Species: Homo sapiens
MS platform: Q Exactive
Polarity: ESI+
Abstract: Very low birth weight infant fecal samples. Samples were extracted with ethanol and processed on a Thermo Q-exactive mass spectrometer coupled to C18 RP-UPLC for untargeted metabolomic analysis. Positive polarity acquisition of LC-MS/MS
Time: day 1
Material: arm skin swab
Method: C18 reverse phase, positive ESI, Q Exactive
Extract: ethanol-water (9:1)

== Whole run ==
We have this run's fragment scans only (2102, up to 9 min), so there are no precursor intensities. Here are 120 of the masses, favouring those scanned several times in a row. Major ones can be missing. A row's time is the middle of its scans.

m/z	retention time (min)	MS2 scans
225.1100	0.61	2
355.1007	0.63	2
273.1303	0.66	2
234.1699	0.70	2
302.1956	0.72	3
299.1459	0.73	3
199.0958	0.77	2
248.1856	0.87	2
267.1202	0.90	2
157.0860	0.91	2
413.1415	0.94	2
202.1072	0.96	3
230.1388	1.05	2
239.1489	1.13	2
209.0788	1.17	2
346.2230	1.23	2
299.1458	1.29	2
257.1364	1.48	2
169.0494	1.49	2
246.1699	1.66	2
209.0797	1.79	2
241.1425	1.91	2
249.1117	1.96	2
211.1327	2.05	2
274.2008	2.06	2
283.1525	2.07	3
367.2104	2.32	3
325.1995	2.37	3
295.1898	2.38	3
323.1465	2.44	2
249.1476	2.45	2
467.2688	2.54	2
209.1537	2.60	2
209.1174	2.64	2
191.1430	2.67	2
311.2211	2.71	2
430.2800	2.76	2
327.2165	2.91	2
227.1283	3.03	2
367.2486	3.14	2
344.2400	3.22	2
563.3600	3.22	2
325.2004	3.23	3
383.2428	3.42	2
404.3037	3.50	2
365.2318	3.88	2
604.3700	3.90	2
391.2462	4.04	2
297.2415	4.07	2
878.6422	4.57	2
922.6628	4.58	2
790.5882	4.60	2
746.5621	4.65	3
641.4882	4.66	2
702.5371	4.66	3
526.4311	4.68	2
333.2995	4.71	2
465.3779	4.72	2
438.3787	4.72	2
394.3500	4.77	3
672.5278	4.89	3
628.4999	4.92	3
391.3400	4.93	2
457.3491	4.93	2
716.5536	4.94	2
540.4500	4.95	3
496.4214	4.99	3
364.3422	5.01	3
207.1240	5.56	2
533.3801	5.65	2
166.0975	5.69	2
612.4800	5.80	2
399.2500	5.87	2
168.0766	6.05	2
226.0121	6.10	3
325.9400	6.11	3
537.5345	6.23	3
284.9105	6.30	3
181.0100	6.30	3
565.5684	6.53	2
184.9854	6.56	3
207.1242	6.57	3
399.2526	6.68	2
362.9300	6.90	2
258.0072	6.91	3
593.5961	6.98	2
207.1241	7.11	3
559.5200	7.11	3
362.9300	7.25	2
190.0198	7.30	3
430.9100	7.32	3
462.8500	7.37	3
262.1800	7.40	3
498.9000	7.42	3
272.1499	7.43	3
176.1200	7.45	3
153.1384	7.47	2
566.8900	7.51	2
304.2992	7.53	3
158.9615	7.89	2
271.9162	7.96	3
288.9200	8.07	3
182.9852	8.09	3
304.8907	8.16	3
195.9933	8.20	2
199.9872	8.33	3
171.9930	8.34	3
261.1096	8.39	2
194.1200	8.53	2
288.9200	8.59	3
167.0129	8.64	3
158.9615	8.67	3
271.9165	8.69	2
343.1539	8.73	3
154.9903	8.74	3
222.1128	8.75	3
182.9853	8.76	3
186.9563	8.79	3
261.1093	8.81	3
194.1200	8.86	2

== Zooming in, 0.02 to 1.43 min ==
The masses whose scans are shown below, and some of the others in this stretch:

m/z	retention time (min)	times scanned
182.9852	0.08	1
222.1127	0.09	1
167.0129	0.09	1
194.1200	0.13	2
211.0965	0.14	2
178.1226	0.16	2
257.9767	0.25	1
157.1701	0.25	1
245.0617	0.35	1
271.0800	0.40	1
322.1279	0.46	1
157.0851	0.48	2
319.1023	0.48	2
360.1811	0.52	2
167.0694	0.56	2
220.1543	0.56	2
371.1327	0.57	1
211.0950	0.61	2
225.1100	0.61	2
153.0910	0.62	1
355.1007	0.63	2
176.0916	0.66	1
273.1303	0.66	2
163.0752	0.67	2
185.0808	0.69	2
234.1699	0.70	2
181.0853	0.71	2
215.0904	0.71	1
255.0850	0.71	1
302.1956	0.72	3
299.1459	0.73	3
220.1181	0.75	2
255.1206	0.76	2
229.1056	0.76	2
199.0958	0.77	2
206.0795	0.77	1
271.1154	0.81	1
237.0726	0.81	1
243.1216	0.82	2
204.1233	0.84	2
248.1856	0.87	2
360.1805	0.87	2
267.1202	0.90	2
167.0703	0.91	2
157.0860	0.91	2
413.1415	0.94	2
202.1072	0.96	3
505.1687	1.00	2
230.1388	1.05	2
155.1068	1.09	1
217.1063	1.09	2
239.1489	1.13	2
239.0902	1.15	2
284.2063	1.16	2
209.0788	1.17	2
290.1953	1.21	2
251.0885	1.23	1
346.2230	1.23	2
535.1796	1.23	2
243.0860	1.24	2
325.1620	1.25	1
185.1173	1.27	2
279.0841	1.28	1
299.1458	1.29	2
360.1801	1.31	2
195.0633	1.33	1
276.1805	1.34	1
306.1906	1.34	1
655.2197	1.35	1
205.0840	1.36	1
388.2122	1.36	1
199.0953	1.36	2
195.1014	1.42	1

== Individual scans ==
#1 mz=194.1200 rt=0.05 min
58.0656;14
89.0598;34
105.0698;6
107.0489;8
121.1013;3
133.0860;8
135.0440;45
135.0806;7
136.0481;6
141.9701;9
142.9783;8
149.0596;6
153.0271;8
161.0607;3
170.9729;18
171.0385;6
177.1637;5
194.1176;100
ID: Likely formula C11H15NO2 ([M+H]+, ion C11H16NO2+). (p = 0.84).
Peaks: 58.0656 C3H8N+; 105.0698 C8H9+ (C3H7NO2 lost); 107.0489 C7H7O+ (C4H9NO lost); 135.0440 C8H7O2+ (C3H9N lost); 135.0806 C9H11O+ (C2H5NO lost); 149.0596 C9H9O2+ (C2H7N lost); 194.1176 C11H16NO2+ (precursor)

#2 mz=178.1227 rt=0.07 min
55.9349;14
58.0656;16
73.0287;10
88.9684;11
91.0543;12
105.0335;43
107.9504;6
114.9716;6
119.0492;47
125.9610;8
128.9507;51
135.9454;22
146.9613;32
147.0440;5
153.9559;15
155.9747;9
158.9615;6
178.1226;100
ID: Likely formula C11H16NO ([M]+, ion C11H16NO+).

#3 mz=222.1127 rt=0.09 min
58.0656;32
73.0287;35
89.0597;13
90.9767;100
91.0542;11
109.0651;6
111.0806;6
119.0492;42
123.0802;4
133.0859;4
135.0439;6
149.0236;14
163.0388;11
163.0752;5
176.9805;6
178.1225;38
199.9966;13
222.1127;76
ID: Best ion formula, uncertain: C12H16NO3+. (p = 0.61).
Peaks: 58.0656 C3H8N+; 73.0287 C3H5O2+; 91.0542 C7H7+; 109.0651 C7H9O+; 111.0806 C7H11O+; 119.0492 C8H7O+; 135.0439 C8H7O2+ (C4H9NO lost); 149.0236 C8H5O3+ (C4H11N lost); 163.0388 C9H7O3+ (C3H9N lost); 163.0752 C10H11O2+ (C2H5NO lost); 178.1225 C11H16NO+ (CO2 lost); 222.1127 C12H16NO3+ (precursor)

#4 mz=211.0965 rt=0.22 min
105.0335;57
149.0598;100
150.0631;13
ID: Tentatively 2-(2-Hydroxyethoxy)ethyl benzoate, O=C(OCCOCCO)c1ccccc1 or a related isomer (C11H14O4, [M+H]+). (p = 0.52).
Candidates for C11H14O4 [M+H]+, with the chance of each: 44% 2-(2-Hydroxyethoxy)ethyl benzoate, O=C(OCCOCCO)c1ccccc1; 56% something else
Peaks: 105.0335 C7H5O+; 149.0598 C9H9O2+ (C2H6O2 lost)

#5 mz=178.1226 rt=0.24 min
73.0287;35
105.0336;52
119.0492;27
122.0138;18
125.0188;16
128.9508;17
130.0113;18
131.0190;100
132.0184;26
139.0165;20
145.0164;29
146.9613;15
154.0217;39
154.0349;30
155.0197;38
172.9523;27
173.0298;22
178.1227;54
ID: Best ion formula, uncertain: C11H16NO+. Some main peaks are unassigned, so the spectrum may be mixed.

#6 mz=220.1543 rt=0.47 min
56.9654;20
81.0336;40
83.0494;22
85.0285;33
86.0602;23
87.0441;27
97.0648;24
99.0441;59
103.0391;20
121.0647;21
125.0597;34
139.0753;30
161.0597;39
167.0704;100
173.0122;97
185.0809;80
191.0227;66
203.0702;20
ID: By mass alone: 103.0391 C4H7O3+, 87.0441 C4H7O2+, 86.0602 C4H8NO+. No formula scored well. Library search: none.

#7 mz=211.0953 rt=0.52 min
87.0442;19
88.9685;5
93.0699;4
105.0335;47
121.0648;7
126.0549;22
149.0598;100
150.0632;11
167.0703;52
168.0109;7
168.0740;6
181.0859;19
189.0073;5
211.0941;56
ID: Mass differences fit CH2O to 181.0859. Ranked ion formulas (unconfirmed): C11H15O4+ 0.63. If right, neutral C11H14O4, [M+H]+. Under C11H15O4+: fragment formulas: 181.0859 C10H13O3+, 167.0703 C9H11O3+, 149.0598 C9H9O2+, 121.0648 C8H9O+, 105.0335 C7H5O+, 93.0699 C7H9+, 87.0442 C4H7O2+. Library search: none.

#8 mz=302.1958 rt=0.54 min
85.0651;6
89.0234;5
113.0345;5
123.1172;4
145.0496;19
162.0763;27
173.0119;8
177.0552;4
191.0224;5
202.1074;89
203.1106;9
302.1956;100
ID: Tentatively CC1(C)CC(OC(=O)CCC(=O)O)CC(C)(C)N1CCO (C15H27NO5, [M+H]+). A better scan would help confirm this. (p = 0.59).
Candidates for C15H27NO5 [M+H]+, with the chance of each: 59% CC1(C)CC(OC(=O)CCC(=O)O)CC(C)(C)N1CCO; 41% something else
Peaks: 85.0651 C5H9O+; 89.0234 C3H5O3+; 123.1172 C9H15+; 145.0496 C6H9O4+; 162.0763 C6H12NO4+; 202.1074 C9H16NO4+; 302.1956 C15H28NO5+ (precursor)

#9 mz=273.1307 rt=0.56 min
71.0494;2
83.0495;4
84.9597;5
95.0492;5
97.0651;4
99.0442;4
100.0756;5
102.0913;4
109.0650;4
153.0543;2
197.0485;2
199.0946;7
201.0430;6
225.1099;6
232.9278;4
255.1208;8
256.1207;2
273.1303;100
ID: Likely formula C11H22O6 ([M+Na]+, ion C11H22NaO6+). A better scan would help confirm this. (p = 0.80).
Peaks: 71.0494 C4H7O+; 83.0495 C5H7O+; 95.0492 C6H7O+; 97.0651 C6H9O+; 99.0442 C5H7O2+; 109.0650 C7H9O+; 153.0543 C8H9O3+; 199.0946 C8H16NaO4+ (C3H6O2 lost); 225.1099 C10H18NaO4+ (CH4O2 lost); 255.1208 C11H20NaO5+ (H2O lost); 273.1303 C11H22NaO6+ (precursor)

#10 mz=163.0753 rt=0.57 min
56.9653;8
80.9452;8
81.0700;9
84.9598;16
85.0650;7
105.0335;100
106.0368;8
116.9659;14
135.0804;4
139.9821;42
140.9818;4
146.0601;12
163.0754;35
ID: Ion formula C10H11O2+; adduct and structure open. (p = 1.00).
Peaks: 81.0700 C6H9+ (C4H2O2 lost); 105.0335 C7H5O+ (C3H6O lost); 135.0804 C9H11O+ (CO lost); 163.0754 C10H11O2+ (precursor)

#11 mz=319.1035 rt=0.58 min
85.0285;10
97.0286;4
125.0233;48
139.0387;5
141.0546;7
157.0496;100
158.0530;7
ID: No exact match. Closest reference: 2-(3-hydroxy-5-methoxyphenoxy)-6-(hydroxymethyl)oxane-3,4,5-triol, COc1cc(O)cc(OC2OC(CO)C(O)C(O)C2O)c1 ([M+H]+ 303.1074), shifted by +15.9949 (+O). Likely C13H18O9, observed as [M+H]+. Reads as an extra oxygen (hydroxylated or oxidized form). The scaffold is a hypothesis.
Peaks: 85.0285 C4H5O2+; 97.0286 C5H5O2+; 125.0233 C6H5O3+; 139.0387 C7H7O3+; 141.0546 C7H9O3+; 157.0496 C7H9O4+

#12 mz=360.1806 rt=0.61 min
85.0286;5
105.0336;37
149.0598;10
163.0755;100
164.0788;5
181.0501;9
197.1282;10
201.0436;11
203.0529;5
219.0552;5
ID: Tentatively Di(propylene glycol) dibenzoate, CC(COCC(C)OC(=O)c1ccccc1)OC(=O)c1ccccc1 (C20H22O5, [M+NH4]+). (p = 0.59).
Candidates for C20H22O5 [M+NH4]+, with the chance of each: 59% Di(propylene glycol) dibenzoate, CC(COCC(C)OC(=O)c1ccccc1)OC(=O)c1ccccc1; 14% 2-(2-benzoyloxypropoxy)propyl benzoate, CC(COC(=O)c1ccccc1)OCC(C)OC(=O)c1ccccc1; 6% 2-(1-benzoyloxypropan-2-yloxy)propyl benzoate, CC(COC(=O)c1ccccc1)OC(C)COC(=O)c1ccccc1; 4% 3-(3-benzoyloxypropoxy)propyl benzoate, O=C(OCCCOCCCOC(=O)c1ccccc1)c1ccccc1; 17% something else
Peaks: 85.0286 C4H5O2+; 105.0336 C7H5O+; 149.0598 C9H9O2+; 163.0755 C10H11O2+; 181.0501 C9H9O4+

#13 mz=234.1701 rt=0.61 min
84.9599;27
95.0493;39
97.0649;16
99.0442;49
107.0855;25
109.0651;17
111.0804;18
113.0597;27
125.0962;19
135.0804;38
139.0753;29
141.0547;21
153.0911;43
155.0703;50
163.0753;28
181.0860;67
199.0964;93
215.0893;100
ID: Likely formula C11H20O4 ([M+NH4]+, ion C11H24NO4+). (p = 0.75).
Peaks: 95.0493 C6H7O+; 97.0649 C6H9O+; 99.0442 C5H7O2+; 107.0855 C8H11+; 109.0651 C7H9O+; 111.0804 C7H11O+; 113.0597 C6H9O2+; 135.0804 C9H11O+; 139.0753 C8H11O2+; 153.0911 C9H13O2+

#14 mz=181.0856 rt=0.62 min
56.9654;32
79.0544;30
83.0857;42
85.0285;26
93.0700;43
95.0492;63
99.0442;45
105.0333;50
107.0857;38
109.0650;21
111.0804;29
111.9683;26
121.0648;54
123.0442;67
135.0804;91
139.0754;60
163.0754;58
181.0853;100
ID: Ion formula C10H13O3+; adduct and structure open. (p = 1.00).
Peaks: 79.0544 C6H7+; 83.0857 C6H11+ (C4H2O3 lost); 85.0285 C4H5O2+ (C6H8O lost); 93.0700 C7H9+ (C3H4O3 lost); 95.0492 C6H7O+ (C4H6O2 lost); 99.0442 C5H7O2+ (C5H6O lost); 105.0333 C7H5O+ (C3H8O2 lost); 107.0857 C8H11+ (C2H2O3 lost); 109.0650 C7H9O+ (C3H4O2 lost); 111.0804 C7H11O+ (C3H2O2 lost); 121.0648 C8H9O+ (C2H4O2 lost); 123.0442 C7H7O2+ (C3H6O lost); 135.0804 C9H11O+ (CH2O2 lost); 139.0754 C8H11O2+ (C2H2O lost); 163.0754 C10H11O2+ (H2O lost); 181.0853 C10H13O3+ (precursor)

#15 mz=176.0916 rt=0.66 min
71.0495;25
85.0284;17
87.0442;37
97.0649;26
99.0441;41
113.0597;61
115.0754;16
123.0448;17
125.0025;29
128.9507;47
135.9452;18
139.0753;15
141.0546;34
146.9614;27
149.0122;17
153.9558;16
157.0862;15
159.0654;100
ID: Likely formula C7H10O4 ([M+NH4]+, ion C7H14NO4+). (p = 0.93).
Candidates for C7H10O4 [M+NH4]+, with the chance of each: 6% 5,6-dihydro-6S-hydroxymethyl-4-methoxy-2H-pyran-2-one, COC1=CC(=O)OC(CO)C1; 5% COC1=CC(=O)OC1C(C)O (in silico); 89% something else
Peaks: 71.0495 C4H7O+; 85.0284 C4H5O2+ (C3H9NO2 lost); 87.0442 C4H7O2+ (C3H7NO2 lost); 97.0649 C6H9O+ (CH5NO3 lost); 99.0441 C5H7O2+ (C2H7NO2 lost); 113.0597 C6H9O2+ (CH5NO2 lost); 115.0754 C6H11O2+ (CH3NO2 lost); 123.0448 C7H7O2+ (2 H2O + NH3 lost); 141.0546 C7H9O3+ (H2O + NH3 lost); 159.0654 C7H11O4+ (NH3 lost)

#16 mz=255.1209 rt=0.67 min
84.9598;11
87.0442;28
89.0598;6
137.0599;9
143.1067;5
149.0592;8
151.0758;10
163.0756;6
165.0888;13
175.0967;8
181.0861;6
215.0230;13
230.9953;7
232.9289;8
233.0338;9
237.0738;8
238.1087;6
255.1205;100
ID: Likely formula C11H20O5 ([M+Na]+, ion C11H20NaO5+). A better scan would help confirm this. (p = 0.77).
Peaks: 87.0442 C4H7O2+; 89.0598 C4H9O2+; 137.0599 C8H9O2+; 143.1067 C8H15O2+; 149.0592 C9H9O2+; 151.0758 C9H11O2+; 163.0756 C10H11O2+; 165.0888 C8H14NaO2+ (C3H6O3 lost); 175.0967 C8H15O4+ (C3H5NaO lost); 181.0861 C10H13O3+; 255.1205 C11H20NaO5+ (precursor)

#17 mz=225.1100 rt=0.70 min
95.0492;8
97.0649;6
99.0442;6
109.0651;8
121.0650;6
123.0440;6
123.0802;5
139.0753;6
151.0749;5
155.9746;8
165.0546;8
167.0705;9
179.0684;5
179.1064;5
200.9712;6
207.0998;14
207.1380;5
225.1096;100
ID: Likely formula C10H18O4 ([M+Na]+, ion C10H18NaO4+). A better scan would help confirm this. (p = 0.76).
Peaks: 95.0492 C6H7O+; 97.0649 C6H9O+; 99.0442 C5H7O2+; 109.0651 C7H9O+; 121.0650 C8H9O+; 123.0440 C7H7O2+; 139.0753 C8H11O2+; 151.0749 C9H11O2+; 179.0684 C8H12NaO3+ (C2H6O lost); 207.0998 C10H16NaO3+ (H2O lost); 225.1096 C10H18NaO4+ (precursor)

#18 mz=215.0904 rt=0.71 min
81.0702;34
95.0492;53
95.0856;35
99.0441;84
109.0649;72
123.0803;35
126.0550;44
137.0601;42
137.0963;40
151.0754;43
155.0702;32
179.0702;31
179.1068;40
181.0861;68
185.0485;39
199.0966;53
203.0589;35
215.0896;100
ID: Mass differences fit 2 H2O to 179.0702, C2H4O2 to 155.0702, CH2O2 + H2O to 151.0754. Ranked ion formulas (unconfirmed): C10H15O5+ 0.85. If right, neutral C10H14O5, [M+H]+. Under C10H15O5+: fragments: 179.0702 C10H11O3+, 155.0702 C8H11O3+, 151.0754 C9H11O2+, 137.0963 C9H13O+, 137.0601 C8H9O2+, 109.0649 C7H9O+, 99.0441 C5H7O2+, 95.0856 C7H11+, 95.0492 C6H7O+, 81.0702 C6H9+. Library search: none.

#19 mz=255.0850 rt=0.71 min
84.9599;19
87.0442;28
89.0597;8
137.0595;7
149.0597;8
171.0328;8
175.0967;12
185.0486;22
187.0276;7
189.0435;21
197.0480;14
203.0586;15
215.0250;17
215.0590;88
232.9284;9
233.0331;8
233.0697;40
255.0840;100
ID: Ion formula C10H16NaO6+; adduct and structure open. A better scan would help confirm this.

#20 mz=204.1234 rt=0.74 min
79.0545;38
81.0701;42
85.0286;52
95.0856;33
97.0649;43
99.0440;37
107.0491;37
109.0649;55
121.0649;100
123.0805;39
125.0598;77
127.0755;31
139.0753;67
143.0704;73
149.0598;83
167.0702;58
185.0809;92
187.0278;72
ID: Ion formula C9H18NO4+; adduct and structure open. (p = 0.94).
Peaks: 79.0545 C6H7+; 81.0701 C6H9+; 85.0286 C4H5O2+; 95.0856 C7H11+; 97.0649 C6H9O+; 99.0440 C5H7O2+; 107.0491 C7H7O+; 109.0649 C7H9O+; 121.0649 C8H9O+; 125.0598 C7H9O2+; 127.0755 C7H11O2+ (C2H7NO2 lost); 139.0753 C8H11O2+; 143.0704 C7H11O3+ (C2H7NO lost)

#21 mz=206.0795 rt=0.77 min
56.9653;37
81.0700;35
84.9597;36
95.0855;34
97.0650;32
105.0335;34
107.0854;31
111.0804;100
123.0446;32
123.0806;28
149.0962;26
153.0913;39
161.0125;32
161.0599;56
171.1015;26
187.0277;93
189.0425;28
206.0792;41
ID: Best ion formula, uncertain: C9H13NNaO3+. Another ion of the same compound would help confirm this. (p = 0.69).
Peaks: 81.0700 C6H9+; 95.0855 C7H11+; 97.0650 C6H9O+; 105.0335 C7H5O+; 107.0854 C8H11+ (CH2NNaO3 lost); 111.0804 C7H11O+ (C2H2NNaO2 lost); 123.0446 C7H7O2+ (C2H6NNaO lost); 153.0913 C9H13O2+ (NNaO lost); 206.0792 C9H13NNaO3+ (precursor)

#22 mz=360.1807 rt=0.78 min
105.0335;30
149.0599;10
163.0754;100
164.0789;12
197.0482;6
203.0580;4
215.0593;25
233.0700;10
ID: Ion formula C20H26NO5+; adduct and structure open. (p = 0.92).
Peaks: 105.0335 C7H5O+; 149.0599 C9H9O2+; 163.0754 C10H11O2+; 215.0593 C12H9NO3+•

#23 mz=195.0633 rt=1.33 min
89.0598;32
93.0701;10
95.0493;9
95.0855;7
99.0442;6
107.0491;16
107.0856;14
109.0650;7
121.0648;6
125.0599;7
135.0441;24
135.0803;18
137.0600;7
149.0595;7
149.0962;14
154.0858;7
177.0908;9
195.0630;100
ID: Best ion formula, uncertain: C8H12NaO4+. A better scan would help confirm this. (p = 0.76).
Peaks: 89.0598 C4H9O2+; 93.0701 C7H9+; 95.0493 C6H7O+; 99.0442 C5H7O2+ (C3H5NaO2 lost); 107.0491 C7H7O+; 109.0650 C7H9O+ (CH3NaO3 lost); 121.0648 C8H9O+; 125.0599 C7H9O2+ (CH3NaO2 lost); 135.0441 C8H7O2+; 137.0600 C8H9O2+; 195.0630 C8H12NaO4+ (precursor)

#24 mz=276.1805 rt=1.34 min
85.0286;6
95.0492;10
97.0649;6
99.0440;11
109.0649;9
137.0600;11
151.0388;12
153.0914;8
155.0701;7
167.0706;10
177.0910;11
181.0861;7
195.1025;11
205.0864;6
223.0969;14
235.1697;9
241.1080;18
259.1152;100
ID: Best ion formula, uncertain: C13H26NO5+. Another ion of the same compound would help confirm this. Some main peaks are unassigned, so the spectrum may be mixed.

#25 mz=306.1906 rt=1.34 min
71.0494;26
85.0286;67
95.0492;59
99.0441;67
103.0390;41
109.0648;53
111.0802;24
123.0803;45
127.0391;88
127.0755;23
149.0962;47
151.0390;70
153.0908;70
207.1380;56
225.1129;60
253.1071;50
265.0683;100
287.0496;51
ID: Likely formula C14H24O6 ([M+NH4]+, ion C14H28NO6+). A better scan would help confirm this. (p = 0.79).
Peaks: 71.0494 C4H7O+; 85.0286 C4H5O2+; 95.0492 C6H7O+; 99.0441 C5H7O2+; 103.0390 C4H7O3+; 109.0648 C7H9O+; 111.0802 C7H11O+; 127.0391 C6H7O3+; 127.0755 C7H11O2+; 149.0962 C10H13O+; 151.0390 C8H7O3+; 153.0908 C9H13O2+; 207.1380 C13H19O2+; 225.1129 C12H17O4+

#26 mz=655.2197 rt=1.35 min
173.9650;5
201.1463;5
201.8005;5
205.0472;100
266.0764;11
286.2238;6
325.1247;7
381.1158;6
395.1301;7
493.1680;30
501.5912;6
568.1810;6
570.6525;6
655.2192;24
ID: Likely formula C28H40O16 ([M+Na]+, ion C28H40NaO16+). (p = 0.89).
Peaks: 205.0472 C9H10NaO4+; 266.0764 C11H15NaO6+•; 395.1301 C17H24NaO9+; 493.1680 C22H30NaO11+; 655.2192 C28H40NaO16+ (precursor)

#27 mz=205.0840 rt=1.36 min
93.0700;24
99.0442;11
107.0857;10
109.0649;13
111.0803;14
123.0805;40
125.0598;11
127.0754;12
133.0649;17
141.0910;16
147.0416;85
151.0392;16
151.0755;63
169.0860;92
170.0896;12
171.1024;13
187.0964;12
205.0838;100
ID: Likely formula C10H14O3 ([M+Na]+, ion C10H14NaO3+). A better scan would help confirm this. (p = 0.70).
Peaks: 93.0700 C7H9+; 99.0442 C5H7O2+; 107.0857 C8H11+ (C2H3NaO3 lost); 109.0649 C7H9O+ (C3H5NaO2 lost); 111.0803 C7H11O+ (C3H3NaO2 lost); 125.0598 C7H9O2+ (C3H5NaO lost); 127.0754 C7H11O2+ (C3H3NaO lost); 133.0649 C9H9O+; 141.0910 C8H13O2+ (C2HNaO lost); 147.0416 C7H8NaO2+ (C3H6O lost); 151.0755 C9H11O2+ (CH3NaO lost); 169.0860 C9H13O3+ (CHNa lost); 205.0838 C10H14NaO3+ (precursor)

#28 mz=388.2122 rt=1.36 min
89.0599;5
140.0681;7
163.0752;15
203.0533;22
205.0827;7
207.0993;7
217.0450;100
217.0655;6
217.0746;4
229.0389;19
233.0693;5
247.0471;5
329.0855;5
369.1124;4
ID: Best ion formula, uncertain: C22H30NO5+. A better scan would help confirm this.

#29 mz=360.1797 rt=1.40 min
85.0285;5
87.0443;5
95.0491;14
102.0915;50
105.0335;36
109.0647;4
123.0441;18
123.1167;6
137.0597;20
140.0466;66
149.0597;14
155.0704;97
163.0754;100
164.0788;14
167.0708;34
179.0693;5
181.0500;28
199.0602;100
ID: Best ion formula, uncertain: C20H26NO5+. (p = 0.81).
Peaks: 85.0285 C4H5O2+; 87.0443 C4H7O2+; 95.0491 C6H7O+; 105.0335 C7H5O+; 109.0647 C7H9O+; 123.0441 C7H7O2+; 123.1167 C9H15+; 137.0597 C8H9O2+; 140.0466 C7H8O3+•; 149.0597 C9H9O2+; 155.0704 C8H11O3+; 163.0754 C10H11O2+; 167.0708 C9H11O3+; 179.0693 C10H11O3+; 181.0500 C9H9O4+; 199.0602 C9H11O5+

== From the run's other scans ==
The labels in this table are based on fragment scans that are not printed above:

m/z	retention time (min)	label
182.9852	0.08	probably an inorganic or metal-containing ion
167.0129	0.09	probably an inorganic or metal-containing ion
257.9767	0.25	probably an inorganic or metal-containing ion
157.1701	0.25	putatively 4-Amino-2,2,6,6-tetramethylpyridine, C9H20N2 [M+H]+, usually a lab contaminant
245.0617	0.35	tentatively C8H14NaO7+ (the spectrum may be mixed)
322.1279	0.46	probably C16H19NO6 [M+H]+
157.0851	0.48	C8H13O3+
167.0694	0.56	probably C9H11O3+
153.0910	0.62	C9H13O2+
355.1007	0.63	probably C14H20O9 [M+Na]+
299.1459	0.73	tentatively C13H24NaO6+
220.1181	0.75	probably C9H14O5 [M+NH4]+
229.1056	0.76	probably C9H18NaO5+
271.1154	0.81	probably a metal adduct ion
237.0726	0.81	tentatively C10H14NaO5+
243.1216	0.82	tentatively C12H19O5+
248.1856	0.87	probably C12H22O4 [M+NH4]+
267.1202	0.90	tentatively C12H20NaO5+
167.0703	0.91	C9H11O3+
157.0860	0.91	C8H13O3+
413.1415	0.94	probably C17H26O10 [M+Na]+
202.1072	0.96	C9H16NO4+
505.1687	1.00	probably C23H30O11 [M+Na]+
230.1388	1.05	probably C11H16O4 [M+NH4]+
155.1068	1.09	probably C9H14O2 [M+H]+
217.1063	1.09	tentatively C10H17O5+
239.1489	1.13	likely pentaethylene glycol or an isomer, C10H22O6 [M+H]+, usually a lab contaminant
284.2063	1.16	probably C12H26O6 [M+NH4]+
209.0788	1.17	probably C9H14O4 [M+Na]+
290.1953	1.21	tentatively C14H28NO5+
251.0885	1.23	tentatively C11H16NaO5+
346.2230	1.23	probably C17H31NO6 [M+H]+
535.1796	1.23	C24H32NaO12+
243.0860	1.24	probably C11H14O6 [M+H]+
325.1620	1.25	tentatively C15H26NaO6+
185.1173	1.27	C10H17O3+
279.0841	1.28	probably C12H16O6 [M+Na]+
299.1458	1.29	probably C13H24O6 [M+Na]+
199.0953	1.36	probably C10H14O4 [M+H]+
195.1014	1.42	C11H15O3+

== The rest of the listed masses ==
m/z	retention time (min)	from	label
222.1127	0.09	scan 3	tentatively C12H16NO3+
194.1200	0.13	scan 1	probably C11H15NO2 [M+H]+
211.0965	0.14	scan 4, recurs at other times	tentatively 2-(2-Hydroxyethoxy)ethyl benzoate or an isomer, C11H14O4 [M+H]+, usually a lab contaminant (perhaps background, or a peak's tail)
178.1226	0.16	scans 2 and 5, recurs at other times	probably C11H16NO [M]+ (perhaps background, or a peak's tail)
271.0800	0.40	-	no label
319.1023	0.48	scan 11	probably C13H18O9 [M+H]+
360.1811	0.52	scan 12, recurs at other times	tentatively Di(propylene glycol) dibenzoate, C20H22O5 [M+NH4]+, usually a lab contaminant (perhaps background, or a peak's tail)
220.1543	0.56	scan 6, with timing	probably [M+NH4]+ of the molecule that gives 225.1100 (C10H18O4)
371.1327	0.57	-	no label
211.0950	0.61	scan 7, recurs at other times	no label (perhaps background, or a peak's tail)
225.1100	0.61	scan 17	probably C10H18O4 [M+Na]+
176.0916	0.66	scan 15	probably C7H10O4 [M+NH4]+
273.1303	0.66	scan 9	probably C11H22O6 [M+Na]+
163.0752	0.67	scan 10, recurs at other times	C10H11O2+ (perhaps background, or a peak's tail)
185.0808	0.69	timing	probably [M+H-H2O]+ of the molecule that gives 220.1181 (C9H14O5)
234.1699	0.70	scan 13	probably C11H20O4 [M+NH4]+
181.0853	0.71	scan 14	C10H13O3+
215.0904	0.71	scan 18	no label
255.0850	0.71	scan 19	probably C10H16NaO6+
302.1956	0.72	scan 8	tentatively CC1(C)CC(OC(=O)CCC(=O)O)CC(C)(C)N1CCO, C15H27NO5 [M+H]+, usually a lab contaminant
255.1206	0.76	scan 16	probably C11H20O5 [M+Na]+
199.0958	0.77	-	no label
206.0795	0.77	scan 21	tentatively C9H13NNaO3+
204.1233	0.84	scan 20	C9H18NO4+
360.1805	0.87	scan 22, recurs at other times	C20H26NO5+ (perhaps background, or a peak's tail)
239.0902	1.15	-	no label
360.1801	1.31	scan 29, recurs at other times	tentatively C20H26NO5+ (perhaps background, or a peak's tail)
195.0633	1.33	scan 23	tentatively C8H12NaO4+
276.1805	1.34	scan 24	tentatively C13H26NO5+ (the spectrum may be mixed)
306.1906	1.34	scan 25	probably C14H24O6 [M+NH4]+
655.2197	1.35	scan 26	probably C28H40O16 [M+Na]+
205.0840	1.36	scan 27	probably C10H14O3 [M+Na]+
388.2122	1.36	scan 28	tentatively C22H30NO5+

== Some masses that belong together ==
- At 0.61 min, 2 masses probably come from one molecule, C10H18O4: 225.1100 [M+Na]+ and 220.1543 [M+NH4]+.
- At 0.75 min, 2 masses probably come from one molecule, C9H14O5: 220.1181 [M+NH4]+ and 185.0808 [M+H-H2O]+.